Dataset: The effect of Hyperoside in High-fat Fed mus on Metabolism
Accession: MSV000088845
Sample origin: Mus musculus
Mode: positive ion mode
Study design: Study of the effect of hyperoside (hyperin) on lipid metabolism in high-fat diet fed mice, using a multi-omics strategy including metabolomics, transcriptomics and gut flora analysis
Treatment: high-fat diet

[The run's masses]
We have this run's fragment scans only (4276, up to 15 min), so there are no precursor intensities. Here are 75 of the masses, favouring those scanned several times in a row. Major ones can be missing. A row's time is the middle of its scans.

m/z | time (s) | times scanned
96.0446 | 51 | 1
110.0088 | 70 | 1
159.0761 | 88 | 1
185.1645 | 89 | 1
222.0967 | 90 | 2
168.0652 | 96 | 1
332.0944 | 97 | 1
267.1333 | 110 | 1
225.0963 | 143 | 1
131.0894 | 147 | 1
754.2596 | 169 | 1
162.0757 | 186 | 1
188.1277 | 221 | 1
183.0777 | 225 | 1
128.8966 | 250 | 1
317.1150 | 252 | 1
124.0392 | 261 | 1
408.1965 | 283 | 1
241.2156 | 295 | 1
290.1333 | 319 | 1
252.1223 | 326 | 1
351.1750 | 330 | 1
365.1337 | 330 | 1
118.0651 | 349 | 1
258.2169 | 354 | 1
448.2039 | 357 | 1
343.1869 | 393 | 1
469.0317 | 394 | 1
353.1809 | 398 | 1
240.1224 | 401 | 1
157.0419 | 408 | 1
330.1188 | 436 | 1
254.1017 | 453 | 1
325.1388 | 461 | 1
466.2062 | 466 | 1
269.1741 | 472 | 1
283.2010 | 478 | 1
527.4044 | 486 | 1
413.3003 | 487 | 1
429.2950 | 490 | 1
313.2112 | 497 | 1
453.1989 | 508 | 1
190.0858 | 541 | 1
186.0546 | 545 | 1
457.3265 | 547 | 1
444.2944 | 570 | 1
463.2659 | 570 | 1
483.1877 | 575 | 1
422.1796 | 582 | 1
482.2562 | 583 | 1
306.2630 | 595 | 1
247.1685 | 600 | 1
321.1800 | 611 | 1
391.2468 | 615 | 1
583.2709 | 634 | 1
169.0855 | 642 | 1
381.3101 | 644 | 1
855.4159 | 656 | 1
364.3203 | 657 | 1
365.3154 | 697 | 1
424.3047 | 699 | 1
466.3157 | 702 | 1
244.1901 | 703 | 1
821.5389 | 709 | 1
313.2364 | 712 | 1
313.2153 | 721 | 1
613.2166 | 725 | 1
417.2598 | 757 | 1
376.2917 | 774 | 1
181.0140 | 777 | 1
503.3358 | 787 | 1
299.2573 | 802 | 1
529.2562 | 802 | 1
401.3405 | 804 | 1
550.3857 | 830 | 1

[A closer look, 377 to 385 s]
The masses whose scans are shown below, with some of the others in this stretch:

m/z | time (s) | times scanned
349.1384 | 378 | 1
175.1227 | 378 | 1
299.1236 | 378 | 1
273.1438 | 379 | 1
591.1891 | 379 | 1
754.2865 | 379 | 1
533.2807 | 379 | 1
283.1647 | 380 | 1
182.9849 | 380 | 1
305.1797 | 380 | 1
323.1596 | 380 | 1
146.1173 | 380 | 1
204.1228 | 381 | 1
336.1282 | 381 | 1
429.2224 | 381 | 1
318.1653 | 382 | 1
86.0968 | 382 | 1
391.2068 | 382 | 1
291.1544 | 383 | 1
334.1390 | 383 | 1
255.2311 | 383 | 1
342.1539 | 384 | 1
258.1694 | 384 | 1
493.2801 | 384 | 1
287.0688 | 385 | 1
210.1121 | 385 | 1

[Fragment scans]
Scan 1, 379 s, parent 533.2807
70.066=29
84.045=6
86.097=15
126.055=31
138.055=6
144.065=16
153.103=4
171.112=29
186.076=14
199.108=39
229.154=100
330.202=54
Best ion formula, uncertain: C23H41N4O10+. (p = 0.87).
Peak assignments:
m/z 330.202 C15H28N3O5+
m/z 229.154 C11H21N2O3+
m/z 199.108 C9H15N2O3+
m/z 186.076 C8H12NO4+
m/z 171.112 C8H15N2O2+
m/z 153.103 C8H13N2O+
m/z 144.065 C6H10NO3+
m/z 138.055 C7H8NO2+
m/z 126.055 C6H8NO2+
m/z 86.097 C5H12N+
m/z 84.045 C4H6NO+
m/z 70.066 C4H8N+

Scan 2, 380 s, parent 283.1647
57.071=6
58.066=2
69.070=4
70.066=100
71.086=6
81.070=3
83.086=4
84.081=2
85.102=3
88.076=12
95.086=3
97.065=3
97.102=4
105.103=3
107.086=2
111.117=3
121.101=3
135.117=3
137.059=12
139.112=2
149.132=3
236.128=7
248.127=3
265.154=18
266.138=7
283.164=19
Best ion formula, uncertain: C14H23N2O4+. (p = 0.89).
Peak assignments:
m/z 283.164 C14H23N2O4+ (precursor)
m/z 266.138 C14H20NO4+ (NH3 lost)
m/z 265.154 C14H21N2O3+ (H2O lost)
m/z 236.128 C13H18NO3+ (CH5NO lost)
m/z 137.059 C8H9O2+
m/z 97.102 C7H13+
m/z 88.076 C4H10NO+
m/z 71.086 C5H11+
m/z 70.066 C4H8N+
m/z 69.070 C5H9+
m/z 57.071 C4H9+

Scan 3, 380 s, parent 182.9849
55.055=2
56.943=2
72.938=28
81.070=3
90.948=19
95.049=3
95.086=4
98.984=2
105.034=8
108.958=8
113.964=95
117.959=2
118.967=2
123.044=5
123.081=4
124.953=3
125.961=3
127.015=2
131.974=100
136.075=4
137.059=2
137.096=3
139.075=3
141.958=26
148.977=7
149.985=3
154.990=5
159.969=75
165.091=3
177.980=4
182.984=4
Likely inorganic or metal-containing ion. (p = 0.80)

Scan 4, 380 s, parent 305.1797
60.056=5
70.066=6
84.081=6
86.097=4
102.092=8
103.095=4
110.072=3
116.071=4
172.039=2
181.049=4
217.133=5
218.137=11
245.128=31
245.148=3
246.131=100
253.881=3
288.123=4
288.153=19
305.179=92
Losses from the precursor: NH3 to 288.153. By mass alone: 102.092 C5H12NO+. No confident formula. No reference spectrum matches.

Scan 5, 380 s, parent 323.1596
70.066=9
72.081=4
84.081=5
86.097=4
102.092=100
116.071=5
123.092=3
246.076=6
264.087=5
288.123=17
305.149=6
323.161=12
Best ion formula, uncertain: C16H23N2O5+. (p = 0.90).
Peak assignments:
m/z 323.161 C16H23N2O5+ (precursor)
m/z 305.149 C16H21N2O4+ (H2O lost)
m/z 288.123 C16H18NO4+ (H2O + NH3 lost)
m/z 264.087 C13H14NO5+ (C3H9N lost)
m/z 246.076 C13H12NO4+
m/z 116.071 C5H10NO2+
m/z 102.092 C5H12NO+
m/z 86.097 C5H12N+
m/z 84.081 C5H10N+
m/z 72.081 C4H10N+
m/z 70.066 C4H8N+

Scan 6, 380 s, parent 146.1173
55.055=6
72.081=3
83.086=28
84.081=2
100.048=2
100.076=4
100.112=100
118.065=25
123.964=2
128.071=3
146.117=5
Composition C7H16NO2+; not identified further. (p = 1.00). Likely class: Carboxylic acids and derivatives.
Peak assignments:
m/z 146.117 C7H16NO2+ (precursor)
m/z 100.112 C6H14N+ (CH2O2 lost)
m/z 83.086 C6H11+ (CH5NO2 lost)
m/z 55.055 C4H7+ (C3H9NO2 lost)

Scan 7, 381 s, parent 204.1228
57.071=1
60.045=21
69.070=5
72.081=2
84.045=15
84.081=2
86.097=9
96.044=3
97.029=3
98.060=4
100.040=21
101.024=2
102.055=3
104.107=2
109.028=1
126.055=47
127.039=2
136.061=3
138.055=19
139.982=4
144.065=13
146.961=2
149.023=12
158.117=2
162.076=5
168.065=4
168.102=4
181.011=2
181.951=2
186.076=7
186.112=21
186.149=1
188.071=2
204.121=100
Losses from the precursor: H2O to 186.112, C3H6 to 162.076. By mass alone: 162.076 C6H12NO4+, 144.065 C6H10NO3+, 136.061 C5H6N5+, 102.055 C4H8NO2+, 100.040 C4H6NO2+, 98.060 C5H8NO+, 86.097 C5H12N+, 84.081 C5H10N+, 84.045 C4H6NO+. No confident formula. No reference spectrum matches.

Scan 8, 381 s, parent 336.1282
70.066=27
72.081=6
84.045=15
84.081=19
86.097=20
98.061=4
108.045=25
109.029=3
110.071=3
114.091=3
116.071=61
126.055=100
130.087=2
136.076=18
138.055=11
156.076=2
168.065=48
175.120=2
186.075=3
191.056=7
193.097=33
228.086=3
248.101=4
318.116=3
Composition C13H22NO9+; not identified further. (p = 0.99).
Peak assignments:
m/z 191.056 C7H11O6+
m/z 168.065 C8H10NO3+
m/z 138.055 C7H8NO2+
m/z 136.076 C8H10NO+
m/z 126.055 C6H8NO2+
m/z 116.071 C5H10NO2+
m/z 108.045 C6H6NO+
m/z 98.061 C5H8NO+
m/z 86.097 C5H12N+
m/z 84.081 C5H10N+
m/z 84.045 C4H6NO+
m/z 72.081 C4H10N+
m/z 70.066 C4H8N+

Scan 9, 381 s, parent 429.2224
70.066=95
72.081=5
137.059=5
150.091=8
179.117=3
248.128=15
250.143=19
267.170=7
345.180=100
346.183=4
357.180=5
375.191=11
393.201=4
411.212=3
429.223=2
Ion C20H33N2O8+, likely [M+H]+ of C20H32N2O8; structure open. (p = 0.91).
Peak assignments:
m/z 429.223 C20H33N2O8+ (precursor)
m/z 393.201 C20H29N2O6+ (2 H2O lost)
m/z 375.191 C20H27N2O5+ (3 H2O lost)
m/z 357.180 C20H25N2O4+
m/z 345.180 C19H25N2O4+
m/z 267.170 C14H23N2O3+
m/z 250.143 C14H20NO3+
m/z 248.128 C14H18NO3+
m/z 150.091 C9H12NO+
m/z 137.059 C8H9O2+
m/z 72.081 C4H10N+
m/z 70.066 C4H8N+
Candidates for C20H32N2O8 [M+H]+, with the chance of each:
COc1cc(CCC(=O)NCCCCNCC(=O)C(O)C(O)C(O)CO)ccc1O (in silico) (22%)
something else (78%)

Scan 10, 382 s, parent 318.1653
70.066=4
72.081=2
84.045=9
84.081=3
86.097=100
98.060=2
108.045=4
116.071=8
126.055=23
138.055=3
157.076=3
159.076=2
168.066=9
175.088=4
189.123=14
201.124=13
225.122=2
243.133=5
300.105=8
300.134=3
Ion C13H24N3O6+, likely [M+H]+ of C13H23N3O6; structure open. (p = 0.92). Likely class: Carboxylic acids and derivatives.
Peak assignments:
m/z 243.133 C11H19N2O4+ (C2H5NO2 lost)
m/z 201.124 C9H17N2O3+
m/z 189.123 C8H17N2O3+
m/z 168.066 C8H10NO3+
m/z 126.055 C6H8NO2+
m/z 116.071 C5H10NO2+
m/z 86.097 C5H12N+
m/z 84.045 C4H6NO+
m/z 70.066 C4H8N+
Candidates for C13H23N3O6 [M+H]+, with the chance of each:
gamma-Glu-Leu-Gly, CC(C)CC(NC(=O)CCC(N)C(=O)O)C(=O)NCC(=O)O (15%)
CCC(C)C(NC(=O)CCC(N)C(=O)O)C(=O)NCC(=O)O (in silico) (10%)
something else (75%)

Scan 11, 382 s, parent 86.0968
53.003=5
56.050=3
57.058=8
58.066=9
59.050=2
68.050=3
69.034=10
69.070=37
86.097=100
Losses from the precursor: NH3 to 69.070, C2H4 to 58.066. No confident formula. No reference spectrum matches.

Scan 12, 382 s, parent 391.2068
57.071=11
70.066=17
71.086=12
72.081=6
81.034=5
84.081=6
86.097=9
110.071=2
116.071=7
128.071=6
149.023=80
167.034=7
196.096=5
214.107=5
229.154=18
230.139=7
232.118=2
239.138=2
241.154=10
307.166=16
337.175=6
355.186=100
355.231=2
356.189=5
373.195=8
Best ion formula, uncertain: C17H31N2O8+. The call may need more than this one scan. (p = 0.68).
Peak assignments:
m/z 355.186 C17H27N2O6+ (2 H2O lost)
m/z 337.175 C17H25N2O5+ (3 H2O lost)
m/z 307.166 C16H23N2O4+
m/z 241.154 C12H21N2O3+
m/z 230.139 C11H20NO4+
m/z 229.154 C11H21N2O3+
m/z 214.107 C10H16NO4+
m/z 196.096 C10H14NO3+
m/z 167.034 C8H7O4+
m/z 149.023 C8H5O3+
m/z 128.071 C6H10NO2+
m/z 116.071 C5H10NO2+
m/z 86.097 C5H12N+
m/z 84.081 C5H10N+
m/z 81.034 C5H5O+
m/z 72.081 C4H10N+
m/z 71.086 C5H11+
m/z 70.066 C4H8N+
m/z 57.071 C4H9+

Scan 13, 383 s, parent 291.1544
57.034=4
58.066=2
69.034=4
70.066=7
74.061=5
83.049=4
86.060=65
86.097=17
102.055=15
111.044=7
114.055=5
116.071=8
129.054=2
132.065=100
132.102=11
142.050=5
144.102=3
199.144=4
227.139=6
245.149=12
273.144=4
Ion C12H23N2O6+, likely [M+H]+ of C12H22N2O6; structure open. (p = 0.99). Likely class: Carboxylic acids and derivatives.
Peak assignments:
m/z 273.144 C12H21N2O5+ (H2O lost)
m/z 245.149 C11H21N2O4+ (CH2O2 lost)
m/z 227.139 C11H19N2O3+ (CH2O2 + H2O lost)
m/z 199.144 C10H19N2O2+ (C2H4O4 lost)
m/z 142.050 C6H8NO3+
m/z 132.102 C6H14NO2+
m/z 132.065 C5H10NO3+
m/z 116.071 C5H10NO2+
m/z 114.055 C5H8NO2+
m/z 111.044 C6H7O2+
m/z 102.055 C4H8NO2+
m/z 86.097 C5H12N+
m/z 86.060 C4H8NO+
m/z 74.061 C3H8NO+
m/z 70.066 C4H8N+
m/z 57.034 C3H5O+
Candidates for C12H22N2O6 [M+H]+, with the chance of each:
CCC(C)C(NC(=O)CNC(C(=O)O)C(C)O)C(=O)O (in silico) (7%)
CC(C)CC(NC(=O)CNC(C(=O)O)C(C)O)C(=O)O (in silico) (6%)
something else (87%)

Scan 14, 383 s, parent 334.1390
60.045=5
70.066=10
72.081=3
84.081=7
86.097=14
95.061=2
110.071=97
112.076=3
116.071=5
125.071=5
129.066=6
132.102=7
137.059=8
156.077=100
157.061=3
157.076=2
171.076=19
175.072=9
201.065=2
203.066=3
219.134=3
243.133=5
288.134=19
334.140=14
Ion C16H20N3O5+, likely [M+H]+ of C16H19N3O5; structure open. (p = 0.96).
Peak assignments:
m/z 334.140 C16H20N3O5+ (precursor)
m/z 288.134 C15H18N3O3+ (CH2O2 lost)
m/z 175.072 C6H11N2O4+
m/z 171.076 C7H11N2O3+
m/z 156.077 C6H10N3O2+
m/z 137.059 C8H9O2+
m/z 132.102 C6H14NO2+
m/z 129.066 C5H9N2O2+
m/z 125.071 C6H9N2O+
m/z 116.071 C5H10NO2+
m/z 110.071 C5H8N3+
m/z 86.097 C5H12N+
m/z 84.081 C5H10N+
m/z 70.066 C4H8N+
m/z 60.045 C2H6NO+
Candidates for C16H19N3O5 [M+H]+, with the chance of each:
COc1cc(CCC(=O)NC(Cc2cnc[nH]2)C(=O)O)ccc1O (in silico) (15%)
something else (85%)

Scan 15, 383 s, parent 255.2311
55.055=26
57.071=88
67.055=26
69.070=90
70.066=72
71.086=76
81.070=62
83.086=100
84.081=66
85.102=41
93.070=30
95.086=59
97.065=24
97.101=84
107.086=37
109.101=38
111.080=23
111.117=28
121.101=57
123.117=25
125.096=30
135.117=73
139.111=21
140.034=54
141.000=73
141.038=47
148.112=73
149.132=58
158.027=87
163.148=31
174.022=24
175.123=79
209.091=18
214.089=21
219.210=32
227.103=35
Losses from the precursor: 2 H2O to 219.210. By mass alone: 125.096 C8H13O+, 123.117 C9H15+, 111.117 C8H15+, 111.080 C7H11O+, 109.101 C8H13+, 97.101 C7H13+, 97.065 C6H9O+, 95.086 C7H11+, 85.102 C6H13+, 83.086 C6H11+. No confident formula. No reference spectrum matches.

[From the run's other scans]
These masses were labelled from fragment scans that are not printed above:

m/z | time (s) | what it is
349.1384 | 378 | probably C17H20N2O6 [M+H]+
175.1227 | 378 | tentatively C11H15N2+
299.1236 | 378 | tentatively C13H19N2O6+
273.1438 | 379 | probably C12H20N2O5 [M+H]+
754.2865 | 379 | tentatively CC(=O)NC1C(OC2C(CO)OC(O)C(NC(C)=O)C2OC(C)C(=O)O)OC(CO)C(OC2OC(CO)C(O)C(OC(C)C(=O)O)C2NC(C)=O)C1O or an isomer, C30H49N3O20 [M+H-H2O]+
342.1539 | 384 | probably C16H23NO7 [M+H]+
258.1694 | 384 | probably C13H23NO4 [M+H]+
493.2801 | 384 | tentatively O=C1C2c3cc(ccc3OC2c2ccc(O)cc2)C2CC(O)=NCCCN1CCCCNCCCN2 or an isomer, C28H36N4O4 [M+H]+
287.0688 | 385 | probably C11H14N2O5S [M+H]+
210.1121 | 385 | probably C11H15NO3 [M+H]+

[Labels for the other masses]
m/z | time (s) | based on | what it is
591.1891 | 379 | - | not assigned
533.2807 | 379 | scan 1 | tentatively C23H41N4O10+
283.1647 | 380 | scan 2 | tentatively C14H23N2O4+
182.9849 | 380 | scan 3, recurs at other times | probably an inorganic or metal-containing ion (perhaps background, or a peak's tail)
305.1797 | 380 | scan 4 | not assigned
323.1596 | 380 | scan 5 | tentatively C16H23N2O5+
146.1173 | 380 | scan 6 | C7H16NO2+
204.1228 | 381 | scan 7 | not assigned
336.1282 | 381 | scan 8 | C13H22NO9+
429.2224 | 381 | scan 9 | probably C20H32N2O8 [M+H]+
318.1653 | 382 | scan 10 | probably C13H23N3O6 [M+H]+
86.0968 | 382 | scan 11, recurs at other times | not assigned (perhaps background, or a peak's tail)
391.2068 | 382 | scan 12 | tentatively C17H31N2O8+
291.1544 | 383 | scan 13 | probably C12H22N2O6 [M+H]+
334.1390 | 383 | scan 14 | probably C16H19N3O5 [M+H]+
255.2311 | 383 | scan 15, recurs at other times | not assigned (perhaps background, or a peak's tail)